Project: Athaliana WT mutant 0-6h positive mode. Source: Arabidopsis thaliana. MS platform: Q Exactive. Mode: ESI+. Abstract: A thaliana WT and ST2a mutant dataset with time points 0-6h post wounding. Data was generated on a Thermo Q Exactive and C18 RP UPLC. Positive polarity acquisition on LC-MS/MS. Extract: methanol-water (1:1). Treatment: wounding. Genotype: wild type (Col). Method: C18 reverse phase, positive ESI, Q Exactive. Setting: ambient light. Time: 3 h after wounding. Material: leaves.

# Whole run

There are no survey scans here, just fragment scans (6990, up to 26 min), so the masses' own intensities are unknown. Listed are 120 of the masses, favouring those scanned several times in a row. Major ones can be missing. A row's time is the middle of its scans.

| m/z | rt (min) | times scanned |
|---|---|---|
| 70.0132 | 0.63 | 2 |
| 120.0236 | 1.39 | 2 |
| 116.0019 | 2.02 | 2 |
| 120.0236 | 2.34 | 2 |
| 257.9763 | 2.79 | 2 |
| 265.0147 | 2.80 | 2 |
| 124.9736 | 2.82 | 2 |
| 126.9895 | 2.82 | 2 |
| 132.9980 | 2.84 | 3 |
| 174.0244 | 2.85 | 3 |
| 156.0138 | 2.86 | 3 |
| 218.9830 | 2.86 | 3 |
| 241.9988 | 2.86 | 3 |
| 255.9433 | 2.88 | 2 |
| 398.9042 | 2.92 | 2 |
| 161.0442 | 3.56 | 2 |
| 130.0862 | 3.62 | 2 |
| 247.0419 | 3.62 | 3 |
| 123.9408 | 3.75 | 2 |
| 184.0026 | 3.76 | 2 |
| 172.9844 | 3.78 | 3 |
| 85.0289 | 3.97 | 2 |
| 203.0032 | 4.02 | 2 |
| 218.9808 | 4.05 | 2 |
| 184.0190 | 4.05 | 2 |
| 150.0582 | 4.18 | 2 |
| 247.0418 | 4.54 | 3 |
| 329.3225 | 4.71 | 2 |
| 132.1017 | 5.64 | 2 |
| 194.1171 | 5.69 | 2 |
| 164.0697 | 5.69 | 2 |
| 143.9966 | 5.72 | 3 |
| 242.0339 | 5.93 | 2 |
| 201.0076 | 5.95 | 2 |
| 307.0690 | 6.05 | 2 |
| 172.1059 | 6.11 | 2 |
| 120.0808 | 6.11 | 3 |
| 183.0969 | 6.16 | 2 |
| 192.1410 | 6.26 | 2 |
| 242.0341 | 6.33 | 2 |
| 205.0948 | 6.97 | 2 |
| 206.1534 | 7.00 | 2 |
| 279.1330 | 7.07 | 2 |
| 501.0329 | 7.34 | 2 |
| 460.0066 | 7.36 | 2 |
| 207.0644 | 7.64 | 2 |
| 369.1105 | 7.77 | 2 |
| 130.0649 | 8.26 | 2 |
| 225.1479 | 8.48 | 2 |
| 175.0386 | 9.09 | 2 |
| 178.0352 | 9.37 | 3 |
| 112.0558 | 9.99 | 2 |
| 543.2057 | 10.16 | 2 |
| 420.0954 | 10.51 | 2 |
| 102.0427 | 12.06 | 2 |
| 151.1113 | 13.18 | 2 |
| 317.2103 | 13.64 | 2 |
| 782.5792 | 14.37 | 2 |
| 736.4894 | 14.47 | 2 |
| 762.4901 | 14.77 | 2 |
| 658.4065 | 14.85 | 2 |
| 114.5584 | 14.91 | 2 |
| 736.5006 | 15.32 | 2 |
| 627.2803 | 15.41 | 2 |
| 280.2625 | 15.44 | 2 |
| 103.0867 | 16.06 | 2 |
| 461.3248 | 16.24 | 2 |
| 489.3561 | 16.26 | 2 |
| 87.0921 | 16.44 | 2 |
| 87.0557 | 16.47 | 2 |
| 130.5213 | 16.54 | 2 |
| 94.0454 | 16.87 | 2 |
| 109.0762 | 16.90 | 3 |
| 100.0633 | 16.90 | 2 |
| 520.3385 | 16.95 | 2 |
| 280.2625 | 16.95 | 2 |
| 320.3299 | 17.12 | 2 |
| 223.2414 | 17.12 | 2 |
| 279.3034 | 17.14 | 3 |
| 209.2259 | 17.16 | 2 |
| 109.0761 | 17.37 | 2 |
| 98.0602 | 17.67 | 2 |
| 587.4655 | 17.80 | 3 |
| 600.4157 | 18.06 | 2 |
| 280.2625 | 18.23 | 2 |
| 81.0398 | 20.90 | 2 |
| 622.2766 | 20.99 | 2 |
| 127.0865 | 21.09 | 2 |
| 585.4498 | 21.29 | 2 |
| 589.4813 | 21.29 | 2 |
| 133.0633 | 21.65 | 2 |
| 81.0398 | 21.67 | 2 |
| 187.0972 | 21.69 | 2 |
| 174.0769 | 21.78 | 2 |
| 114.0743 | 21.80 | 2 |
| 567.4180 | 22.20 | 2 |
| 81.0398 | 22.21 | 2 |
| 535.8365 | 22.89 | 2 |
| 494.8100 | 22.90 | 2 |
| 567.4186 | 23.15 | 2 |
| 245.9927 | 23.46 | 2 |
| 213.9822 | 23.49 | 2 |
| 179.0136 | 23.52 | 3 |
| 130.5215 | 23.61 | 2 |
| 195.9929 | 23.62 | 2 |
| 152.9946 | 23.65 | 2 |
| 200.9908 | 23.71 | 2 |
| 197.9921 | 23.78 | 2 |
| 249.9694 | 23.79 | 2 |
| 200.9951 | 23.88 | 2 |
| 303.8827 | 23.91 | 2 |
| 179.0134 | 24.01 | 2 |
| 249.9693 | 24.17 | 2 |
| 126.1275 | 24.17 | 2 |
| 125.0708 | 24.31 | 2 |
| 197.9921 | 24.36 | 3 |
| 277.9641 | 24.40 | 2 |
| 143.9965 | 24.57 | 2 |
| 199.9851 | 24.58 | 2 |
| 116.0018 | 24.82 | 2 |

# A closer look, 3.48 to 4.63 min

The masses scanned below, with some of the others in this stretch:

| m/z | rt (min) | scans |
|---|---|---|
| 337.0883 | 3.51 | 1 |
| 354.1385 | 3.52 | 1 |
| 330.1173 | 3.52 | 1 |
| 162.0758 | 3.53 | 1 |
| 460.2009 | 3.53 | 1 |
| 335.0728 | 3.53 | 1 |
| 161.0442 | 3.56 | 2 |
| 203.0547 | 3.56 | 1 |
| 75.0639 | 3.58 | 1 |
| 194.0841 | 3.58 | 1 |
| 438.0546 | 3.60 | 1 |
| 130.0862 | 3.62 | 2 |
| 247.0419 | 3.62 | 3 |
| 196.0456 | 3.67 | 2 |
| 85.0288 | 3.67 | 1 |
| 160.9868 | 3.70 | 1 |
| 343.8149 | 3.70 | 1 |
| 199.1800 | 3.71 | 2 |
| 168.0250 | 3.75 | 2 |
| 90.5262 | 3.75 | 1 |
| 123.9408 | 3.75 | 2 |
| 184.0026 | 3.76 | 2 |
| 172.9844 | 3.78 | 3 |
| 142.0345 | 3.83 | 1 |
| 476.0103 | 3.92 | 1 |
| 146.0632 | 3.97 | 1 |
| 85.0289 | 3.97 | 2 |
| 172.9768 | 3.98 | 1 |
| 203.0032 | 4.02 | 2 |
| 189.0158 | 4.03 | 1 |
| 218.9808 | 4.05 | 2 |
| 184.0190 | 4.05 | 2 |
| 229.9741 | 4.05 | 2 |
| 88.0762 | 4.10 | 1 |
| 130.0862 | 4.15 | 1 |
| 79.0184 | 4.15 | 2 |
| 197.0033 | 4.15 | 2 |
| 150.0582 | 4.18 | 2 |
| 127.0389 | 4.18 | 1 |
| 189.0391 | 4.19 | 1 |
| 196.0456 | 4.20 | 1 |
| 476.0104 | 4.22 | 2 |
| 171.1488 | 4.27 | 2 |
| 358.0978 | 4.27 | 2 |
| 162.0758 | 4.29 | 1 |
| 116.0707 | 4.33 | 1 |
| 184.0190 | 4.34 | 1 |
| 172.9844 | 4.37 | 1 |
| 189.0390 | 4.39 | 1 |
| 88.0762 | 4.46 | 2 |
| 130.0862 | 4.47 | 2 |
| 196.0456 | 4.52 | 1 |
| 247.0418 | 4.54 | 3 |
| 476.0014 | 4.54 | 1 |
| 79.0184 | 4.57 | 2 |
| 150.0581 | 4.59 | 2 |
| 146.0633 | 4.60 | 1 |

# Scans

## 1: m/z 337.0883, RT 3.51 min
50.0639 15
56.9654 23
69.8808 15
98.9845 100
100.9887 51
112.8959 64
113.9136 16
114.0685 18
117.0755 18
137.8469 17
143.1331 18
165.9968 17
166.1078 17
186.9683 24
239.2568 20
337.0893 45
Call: Tentative composition C14H18NaO8+. This ion alone may not settle the call.

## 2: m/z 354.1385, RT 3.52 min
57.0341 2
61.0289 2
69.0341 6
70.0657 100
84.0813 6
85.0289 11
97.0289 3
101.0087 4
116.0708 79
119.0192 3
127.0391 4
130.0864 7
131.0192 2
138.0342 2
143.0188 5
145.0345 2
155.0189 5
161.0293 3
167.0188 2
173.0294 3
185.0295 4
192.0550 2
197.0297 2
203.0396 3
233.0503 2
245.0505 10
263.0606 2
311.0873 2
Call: Tentative composition C13H24NO10+.
Peak assignments:
245.0505: C6H13O10+
185.0295: C4H9O8+
130.0864: C6H12NO2+
127.0391: C6H7O3+
116.0708: C5H10NO2+
85.0289: C4H5O2+
84.0813: C5H10N+
70.0657: C4H8N+
69.0341: C4H5O+

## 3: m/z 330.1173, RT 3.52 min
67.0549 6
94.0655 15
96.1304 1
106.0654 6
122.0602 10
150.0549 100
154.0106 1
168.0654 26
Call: The ion is C14H20NO8+.
Peak assignments:
168.0654: C8H10NO3+
150.0549: C8H8NO2+
122.0602: C7H8NO+
106.0654: C7H8N+
94.0655: C6H8N+
67.0549: C5H7+

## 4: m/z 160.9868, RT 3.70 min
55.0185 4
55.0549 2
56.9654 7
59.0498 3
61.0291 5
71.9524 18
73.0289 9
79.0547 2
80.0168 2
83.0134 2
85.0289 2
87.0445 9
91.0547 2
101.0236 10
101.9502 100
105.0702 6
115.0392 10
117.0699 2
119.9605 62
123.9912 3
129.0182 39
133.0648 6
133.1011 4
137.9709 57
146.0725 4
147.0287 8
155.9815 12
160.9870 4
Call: Likely metal adduct ion.

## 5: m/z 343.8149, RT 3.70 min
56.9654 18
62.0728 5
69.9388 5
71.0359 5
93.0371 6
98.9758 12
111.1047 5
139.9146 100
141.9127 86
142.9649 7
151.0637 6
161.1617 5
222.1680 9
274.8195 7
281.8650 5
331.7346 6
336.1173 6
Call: Likely inorganic or metal-containing ion.

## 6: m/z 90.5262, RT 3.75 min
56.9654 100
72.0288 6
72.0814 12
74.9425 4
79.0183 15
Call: No formula scored well. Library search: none.

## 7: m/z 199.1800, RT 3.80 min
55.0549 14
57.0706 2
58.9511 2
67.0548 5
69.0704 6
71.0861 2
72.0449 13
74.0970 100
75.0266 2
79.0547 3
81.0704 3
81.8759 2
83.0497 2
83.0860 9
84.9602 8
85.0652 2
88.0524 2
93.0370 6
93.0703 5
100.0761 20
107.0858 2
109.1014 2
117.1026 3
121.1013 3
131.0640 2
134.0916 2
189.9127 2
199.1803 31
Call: C11H23N2O+; most likely C11H22N2O as [M+H]+. No structure assigned.
Possible structures for C11H22N2O [M+H]+ (probability):
3-cyclohexyl-1,1-diethylurea, CCN(CC)C(=O)NC1CCCCC1: 0.22
3-(cyclopentylmethyl)-1,1-diethylurea, CCN(CC)C(=O)NCC1CCCC1: 0.04
not listed: 0.74
Peak assignments:
199.1803: precursor
100.0761: C5H10NO+ loss of C6H13N
93.0703: C7H9+
83.0860: C6H11+
74.0970: C4H12N+
72.0449: C3H6NO+
69.0704: C5H9+
67.0548: C5H7+
55.0549: C4H7+

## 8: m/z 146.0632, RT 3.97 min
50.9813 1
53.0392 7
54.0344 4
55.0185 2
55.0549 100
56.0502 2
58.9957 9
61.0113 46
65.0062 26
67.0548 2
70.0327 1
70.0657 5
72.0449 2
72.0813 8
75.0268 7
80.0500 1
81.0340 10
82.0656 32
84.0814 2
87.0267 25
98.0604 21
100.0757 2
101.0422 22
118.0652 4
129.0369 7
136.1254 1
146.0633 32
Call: The ion is C6H12NOS+. Likely class: Sulfoxides.
Peak assignments:
146.0633: precursor
129.0369: C6H9OS+ loss of NH3
101.0422: C5H9S+ loss of CH3NO
98.0604: C5H8NO+ loss of CH4S
87.0267: C4H7S+ loss of C2H5NO
82.0656: C5H8N+ loss of CH4OS
81.0340: C5H5O+
75.0268: C3H7S+ loss of C3H5NO
72.0813: C4H10N+ loss of C2H2OS
70.0657: C4H8N+ loss of C2H4OS
65.0062: CH5OS+ loss of C5H7N
61.0113: C2H5S+ loss of C4H7NO
58.9957: C2H3S+ loss of C4H9NO
55.0549: C4H7+ loss of C2H5NOS
53.0392: C4H5+ loss of C2H7NOS

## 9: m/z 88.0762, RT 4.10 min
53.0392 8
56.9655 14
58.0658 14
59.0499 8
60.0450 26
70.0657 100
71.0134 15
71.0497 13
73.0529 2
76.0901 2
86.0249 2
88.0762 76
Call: C4H10NO+; most likely C4H9NO as [M+H]+. No structure assigned.
Possible structures for C4H9NO [M+H]+ (probability):
N-ethylacetamide, CCNC(C)=O: 0.40
3-methylazetidin-2-ol, CC1CNC1O: 0.06
1-methylazetidin-2-ol, CN1CCC1O: 0.06
2-methylazetidin-2-ol, CC1(O)CCN1: 0.04
not listed: 0.44
Peak assignments:
88.0762: precursor
71.0497: C4H7O+ loss of NH3
70.0657: C4H8N+ loss of H2O
60.0450: C2H6NO+ loss of C2H4
59.0499: C3H7O+ loss of CH3N
58.0658: C3H8N+ loss of CH2O
53.0392: C4H5+ loss of H2O + NH3

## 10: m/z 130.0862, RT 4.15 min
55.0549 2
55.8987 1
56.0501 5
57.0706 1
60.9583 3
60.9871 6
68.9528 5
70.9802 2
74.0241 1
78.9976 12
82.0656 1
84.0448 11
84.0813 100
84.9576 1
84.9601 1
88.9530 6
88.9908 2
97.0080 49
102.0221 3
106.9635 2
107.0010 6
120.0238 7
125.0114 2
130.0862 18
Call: The ion is C6H12NO2+.
Possible structures for C6H11NO2 [M+H]+ (probability):
Pipecolic acid, O=C(O)C1CCCCN1: 0.28
2-iminohexanoic acid, CCCCC(=N)C(=O)O: 0.04
2-imino-3-methylpentanoic acid, CCC(C)C(=N)C(=O)O: 0.03
not listed: 0.65
Peak assignments:
130.0862: precursor
84.0813: C5H10N+ loss of CH2O2
84.0448: C4H6NO+ loss of C2H6O
56.0501: C3H6N+ loss of C3H6O2

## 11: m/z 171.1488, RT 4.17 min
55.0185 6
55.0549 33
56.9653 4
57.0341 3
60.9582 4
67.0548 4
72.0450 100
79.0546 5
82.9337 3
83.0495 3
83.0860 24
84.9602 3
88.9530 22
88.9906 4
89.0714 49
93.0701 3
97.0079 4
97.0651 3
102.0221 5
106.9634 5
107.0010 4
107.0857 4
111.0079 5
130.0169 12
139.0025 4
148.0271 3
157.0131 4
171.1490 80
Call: C9H19N2O+; most likely C9H18N2O as [M+H]+. No structure assigned.
Possible structures for C9H18N2O [M+H]+ (probability):
3-Cyclohexyl-1,1-dimethylurea, CN(C)C(=O)NC1CCCCC1: 0.29
not listed: 0.71
Peak assignments:
171.1490: precursor
89.0714: C3H9N2O+ loss of C6H10
83.0860: C6H11+ loss of C3H8N2O
79.0546: C6H7+
72.0450: C3H6NO+ loss of C6H13N
55.0549: C4H7+
55.0185: C3H3O+

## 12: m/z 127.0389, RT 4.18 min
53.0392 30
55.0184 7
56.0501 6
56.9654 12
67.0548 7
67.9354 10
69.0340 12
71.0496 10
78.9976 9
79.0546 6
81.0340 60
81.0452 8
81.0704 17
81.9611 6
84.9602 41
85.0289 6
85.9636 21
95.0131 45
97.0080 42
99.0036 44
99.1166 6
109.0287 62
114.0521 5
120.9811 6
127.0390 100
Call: The ion is C6H7O3+.
Peak assignments:
127.0390: precursor
109.0287: C6H5O2+ loss of H2O
95.0131: C5H3O2+ loss of CH4O
85.0289: C4H5O2+ loss of C2H2O
81.0340: C5H5O+ loss of CH2O2
71.0496: C4H7O+ loss of C2O2
69.0340: C4H5O+ loss of C2H2O2
55.0184: C3H3O+ loss of C3H4O2
53.0392: C4H5+ loss of C2H2O3

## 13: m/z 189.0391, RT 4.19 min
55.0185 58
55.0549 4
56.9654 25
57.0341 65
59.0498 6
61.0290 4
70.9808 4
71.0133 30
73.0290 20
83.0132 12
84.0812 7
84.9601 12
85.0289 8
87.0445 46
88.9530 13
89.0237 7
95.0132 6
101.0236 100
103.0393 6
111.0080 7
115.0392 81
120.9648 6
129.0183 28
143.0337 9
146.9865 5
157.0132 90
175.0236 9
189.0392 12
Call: The ion is C7H9O6+.
Peak assignments:
189.0392: precursor
175.0236: C6H7O6+ loss of CH2
157.0132: C6H5O5+ loss of CH4O
143.0337: C6H7O4+ loss of CH2O2
129.0183: C5H5O4+ loss of C2H4O2
115.0392: C5H7O3+ loss of C2H2O3
111.0080: C5H3O3+ loss of C2H6O3
103.0393: C4H7O3+ loss of C3H2O3
101.0236: C4H5O3+ loss of C3H4O3
95.0132: C5H3O2+ loss of C2H6O4
89.0237: C3H5O3+
87.0445: C4H7O2+
85.0289: C4H5O2+
83.0132: C4H3O2+
73.0290: C3H5O2+
71.0133: C3H3O2+
59.0498: C3H7O+
57.0341: C3H5O+
55.0549: C4H7+
55.0185: C3H3O+

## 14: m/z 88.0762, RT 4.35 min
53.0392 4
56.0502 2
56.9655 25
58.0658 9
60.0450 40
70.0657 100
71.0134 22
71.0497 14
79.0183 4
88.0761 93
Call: C4H10NO+; most likely C4H9NO as [M+H]+. No structure assigned.
Possible structures for C4H9NO [M+H]+ (probability):
N-ethylacetamide, CCNC(C)=O: 0.41
3-methylazetidin-2-ol, CC1CNC1O: 0.06
1-methylazetidin-2-ol, CN1CCC1O: 0.06
2-methylazetidin-2-ol, CC1(O)CCN1: 0.04
not listed: 0.43
Peak assignments:
88.0761: precursor
71.0497: C4H7O+ loss of NH3
70.0657: C4H8N+ loss of H2O
60.0450: C2H6NO+ loss of C2H4
58.0658: C3H8N+ loss of CH2O
53.0392: C4H5+ loss of H2O + NH3

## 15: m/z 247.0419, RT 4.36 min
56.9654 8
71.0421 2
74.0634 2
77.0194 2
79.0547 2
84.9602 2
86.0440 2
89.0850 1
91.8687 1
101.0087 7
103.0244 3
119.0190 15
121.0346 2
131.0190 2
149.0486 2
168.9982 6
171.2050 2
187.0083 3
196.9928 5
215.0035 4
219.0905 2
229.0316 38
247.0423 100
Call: C7H12NaO8+; most likely C7H12O8 as [M+Na]+. No structure assigned.
Possible structures for C7H12O8 [M+Na]+ (probability):
2,3-dihydroxy-3-(3,4,5-trihydroxyoxolan-2-yl)propanoic acid, O=C(O)C(O)C(O)C1OC(O)C(O)C1O: 0.11
2,3,4,5,6-pentahydroxy-7-oxoheptanoic acid, O=CC(O)C(O)C(O)C(O)C(O)C(=O)O: 0.09
2,3,4,5-tetrahydroxyheptanedioic acid, O=C(O)CC(O)C(O)C(O)C(O)C(=O)O: 0.06
not listed: 0.74
Peak assignments:
247.0423: precursor
229.0316: C7H10NaO7+ loss of H2O

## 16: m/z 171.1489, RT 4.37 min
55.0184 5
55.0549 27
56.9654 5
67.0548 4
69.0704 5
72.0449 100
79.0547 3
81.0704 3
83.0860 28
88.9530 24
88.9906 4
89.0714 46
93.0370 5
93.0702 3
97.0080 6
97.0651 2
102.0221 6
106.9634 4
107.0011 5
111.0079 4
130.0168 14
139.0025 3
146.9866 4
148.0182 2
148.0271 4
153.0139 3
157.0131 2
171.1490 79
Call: C9H19N2O+; most likely C9H18N2O as [M+H]+. No structure assigned.
Possible structures for C9H18N2O [M+H]+ (probability):
3-Cyclohexyl-1,1-dimethylurea, CN(C)C(=O)NC1CCCCC1: 0.29
not listed: 0.71
Peak assignments:
171.1490: precursor
89.0714: C3H9N2O+ loss of C6H10
83.0860: C6H11+ loss of C3H8N2O
72.0449: C3H6NO+ loss of C6H13N
69.0704: C5H9+
67.0548: C5H7+
55.0549: C4H7+
55.0184: C3H3O+

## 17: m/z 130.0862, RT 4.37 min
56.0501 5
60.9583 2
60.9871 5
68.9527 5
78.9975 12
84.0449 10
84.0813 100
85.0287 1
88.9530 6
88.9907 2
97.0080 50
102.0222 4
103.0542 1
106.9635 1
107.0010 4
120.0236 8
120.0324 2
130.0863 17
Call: The ion is C6H12NO2+.
Possible structures for C6H11NO2 [M+H]+ (probability):
Pipecolic acid, O=C(O)C1CCCCN1: 0.28
2-iminohexanoic acid, CCCCC(=N)C(=O)O: 0.04
2-imino-3-methylpentanoic acid, CCC(C)C(=N)C(=O)O: 0.03
not listed: 0.65
Peak assignments:
130.0863: precursor
84.0813: C5H10N+ loss of CH2O2
84.0449: C4H6NO+ loss of C2H6O
56.0501: C3H6N+ loss of C3H6O2

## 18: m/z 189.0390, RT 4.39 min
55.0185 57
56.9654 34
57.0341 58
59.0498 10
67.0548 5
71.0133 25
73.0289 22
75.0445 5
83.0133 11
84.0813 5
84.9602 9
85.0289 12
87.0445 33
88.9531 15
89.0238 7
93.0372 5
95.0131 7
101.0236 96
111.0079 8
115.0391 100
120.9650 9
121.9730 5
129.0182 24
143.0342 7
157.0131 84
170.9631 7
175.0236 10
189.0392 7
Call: The ion is C7H9O6+.
Peak assignments:
189.0392: precursor
175.0236: C6H7O6+ loss of CH2
157.0131: C6H5O5+ loss of CH4O
143.0342: C6H7O4+ loss of CH2O2
129.0182: C5H5O4+ loss of C2H4O2
115.0391: C5H7O3+ loss of C2H2O3
111.0079: C5H3O3+ loss of C2H6O3
101.0236: C4H5O3+ loss of C3H4O3
95.0131: C5H3O2+ loss of C2H6O4
89.0238: C3H5O3+
87.0445: C4H7O2+
85.0289: C4H5O2+
83.0133: C4H3O2+
75.0445: C3H7O2+
73.0289: C3H5O2+
71.0133: C3H3O2+
67.0548: C5H7+
59.0498: C3H7O+
57.0341: C3H5O+
55.0185: C3H3O+

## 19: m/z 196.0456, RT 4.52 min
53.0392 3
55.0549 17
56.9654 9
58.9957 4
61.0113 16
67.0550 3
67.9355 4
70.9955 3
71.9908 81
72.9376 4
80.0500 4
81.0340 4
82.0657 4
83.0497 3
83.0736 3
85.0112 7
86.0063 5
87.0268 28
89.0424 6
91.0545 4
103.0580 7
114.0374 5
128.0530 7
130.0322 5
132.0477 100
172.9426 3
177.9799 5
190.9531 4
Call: C6H14NO2S2+; most likely C6H13NO2S2 as [M+H]+. No structure assigned.
Peak assignments:
132.0477: C5H10NOS+ loss of CH4OS
130.0322: C5H8NOS+
128.0530: C6H10NS+
114.0374: C5H8NS+
103.0580: C5H11S+ loss of CH3NO2S
89.0424: C4H9S+
87.0268: C4H7S+
86.0063: C3H4NS+
85.0112: C4H5S+
81.0340: C5H5O+
80.0500: C5H6N+
71.9908: C2H2NS+
61.0113: C2H5S+
55.0549: C4H7+

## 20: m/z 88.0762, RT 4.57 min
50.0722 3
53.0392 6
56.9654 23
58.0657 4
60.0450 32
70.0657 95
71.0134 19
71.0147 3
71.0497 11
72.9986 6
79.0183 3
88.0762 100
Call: C4H10NO+; most likely C4H9NO as [M+H]+. No structure assigned.
Possible structures for C4H9NO [M+H]+ (probability):
N-ethylacetamide, CCNC(C)=O: 0.41
3-methylazetidin-2-ol, CC1CNC1O: 0.06
1-methylazetidin-2-ol, CN1CCC1O: 0.06
2-methylazetidin-2-ol, CC1(O)CCN1: 0.04
not listed: 0.43
Peak assignments:
88.0762: precursor
71.0497: C4H7O+ loss of NH3
70.0657: C4H8N+ loss of H2O
60.0450: C2H6NO+ loss of C2H4
58.0657: C3H8N+ loss of CH2O
53.0392: C4H5+ loss of H2O + NH3

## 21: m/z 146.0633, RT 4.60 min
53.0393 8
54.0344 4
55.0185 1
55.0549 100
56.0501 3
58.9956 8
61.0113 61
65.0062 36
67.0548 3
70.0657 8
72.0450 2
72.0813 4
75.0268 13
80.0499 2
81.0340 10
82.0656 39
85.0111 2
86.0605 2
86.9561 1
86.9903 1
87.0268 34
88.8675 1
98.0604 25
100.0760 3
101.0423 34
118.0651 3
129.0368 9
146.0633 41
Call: The ion is C6H12NOS+. Likely class: Sulfoxides.
Peak assignments:
146.0633: precursor
129.0368: C6H9OS+ loss of NH3
101.0423: C5H9S+ loss of CH3NO
98.0604: C5H8NO+ loss of CH4S
87.0268: C4H7S+ loss of C2H5NO
82.0656: C5H8N+ loss of CH4OS
81.0340: C5H5O+
75.0268: C3H7S+ loss of C3H5NO
72.0813: C4H10N+ loss of C2H2OS
70.0657: C4H8N+ loss of C2H4OS
65.0062: CH5OS+ loss of C5H7N
61.0113: C2H5S+ loss of C4H7NO
58.9956: C2H3S+ loss of C4H9NO
55.0549: C4H7+ loss of C2H5NOS
53.0393: C4H5+ loss of C2H7NOS

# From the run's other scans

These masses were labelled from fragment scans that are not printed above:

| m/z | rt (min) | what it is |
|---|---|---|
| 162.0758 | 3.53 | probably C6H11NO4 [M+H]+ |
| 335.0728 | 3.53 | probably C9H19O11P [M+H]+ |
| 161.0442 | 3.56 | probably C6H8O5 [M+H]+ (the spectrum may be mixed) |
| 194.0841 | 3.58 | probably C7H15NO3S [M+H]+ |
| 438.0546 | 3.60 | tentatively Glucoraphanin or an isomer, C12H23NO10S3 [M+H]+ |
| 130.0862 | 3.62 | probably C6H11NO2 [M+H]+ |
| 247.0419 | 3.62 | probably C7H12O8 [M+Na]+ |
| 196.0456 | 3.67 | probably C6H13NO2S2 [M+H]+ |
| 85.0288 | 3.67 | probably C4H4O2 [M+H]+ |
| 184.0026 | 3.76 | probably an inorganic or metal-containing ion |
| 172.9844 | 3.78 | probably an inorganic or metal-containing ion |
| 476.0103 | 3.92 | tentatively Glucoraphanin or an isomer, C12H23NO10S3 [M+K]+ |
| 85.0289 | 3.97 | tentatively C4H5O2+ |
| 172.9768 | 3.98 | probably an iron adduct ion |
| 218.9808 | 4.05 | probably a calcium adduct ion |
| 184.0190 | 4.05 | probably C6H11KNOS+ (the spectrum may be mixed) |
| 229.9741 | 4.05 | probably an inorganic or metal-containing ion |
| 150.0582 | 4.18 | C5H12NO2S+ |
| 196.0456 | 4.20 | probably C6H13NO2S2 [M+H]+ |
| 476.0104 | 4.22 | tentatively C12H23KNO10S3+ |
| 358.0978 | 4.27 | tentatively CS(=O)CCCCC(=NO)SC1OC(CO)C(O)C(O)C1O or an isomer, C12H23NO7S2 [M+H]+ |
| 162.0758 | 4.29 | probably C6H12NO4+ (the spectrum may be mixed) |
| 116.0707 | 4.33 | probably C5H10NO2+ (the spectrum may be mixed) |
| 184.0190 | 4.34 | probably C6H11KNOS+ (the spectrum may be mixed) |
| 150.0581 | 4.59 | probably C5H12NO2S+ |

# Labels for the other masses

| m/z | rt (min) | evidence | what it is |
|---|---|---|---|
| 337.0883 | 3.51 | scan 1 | tentatively C14H18NaO8+ |
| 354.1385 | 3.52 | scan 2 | tentatively C13H24NO10+ |
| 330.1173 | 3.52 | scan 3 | C14H20NO8+ |
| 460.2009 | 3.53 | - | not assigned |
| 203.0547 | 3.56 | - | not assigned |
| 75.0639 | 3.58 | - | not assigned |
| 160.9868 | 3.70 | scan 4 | probably a metal adduct ion |
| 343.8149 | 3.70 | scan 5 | probably an inorganic or metal-containing ion |
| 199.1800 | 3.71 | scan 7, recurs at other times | probably C11H22N2O [M+H]+ (perhaps background, or a peak's tail) |
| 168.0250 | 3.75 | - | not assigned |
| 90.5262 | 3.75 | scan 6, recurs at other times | not assigned (perhaps background, or a peak's tail) |
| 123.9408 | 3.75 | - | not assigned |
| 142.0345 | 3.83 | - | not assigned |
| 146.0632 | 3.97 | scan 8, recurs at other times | C6H12NOS+ (perhaps background, or a peak's tail) |
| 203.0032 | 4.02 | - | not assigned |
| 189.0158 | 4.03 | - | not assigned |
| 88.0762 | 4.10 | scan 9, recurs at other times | probably C4H9NO [M+H]+ (perhaps background, or a peak's tail) |
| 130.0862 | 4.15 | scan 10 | C6H12NO2+ |
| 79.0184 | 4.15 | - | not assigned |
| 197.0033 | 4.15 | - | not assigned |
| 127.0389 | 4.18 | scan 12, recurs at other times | C6H7O3+ (perhaps background, or a peak's tail) |
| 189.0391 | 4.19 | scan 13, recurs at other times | C7H9O6+ (perhaps background, or a peak's tail) |
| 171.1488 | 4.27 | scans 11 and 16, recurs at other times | probably C9H18N2O [M+H]+ (perhaps background, or a peak's tail) |
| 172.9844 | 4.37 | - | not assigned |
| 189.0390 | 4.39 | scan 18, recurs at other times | C7H9O6+ (perhaps background, or a peak's tail) |
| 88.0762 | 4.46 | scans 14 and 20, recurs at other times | probably C4H9NO [M+H]+ (perhaps background, or a peak's tail) |
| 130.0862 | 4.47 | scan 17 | C6H12NO2+ |
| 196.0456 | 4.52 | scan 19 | probably C6H13NO2S2 [M+H]+ |
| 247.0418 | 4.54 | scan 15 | probably C7H12O8 [M+Na]+ |
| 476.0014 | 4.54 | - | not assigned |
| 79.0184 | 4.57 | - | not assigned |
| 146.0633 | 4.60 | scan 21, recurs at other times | C6H12NOS+ (perhaps background, or a peak's tail) |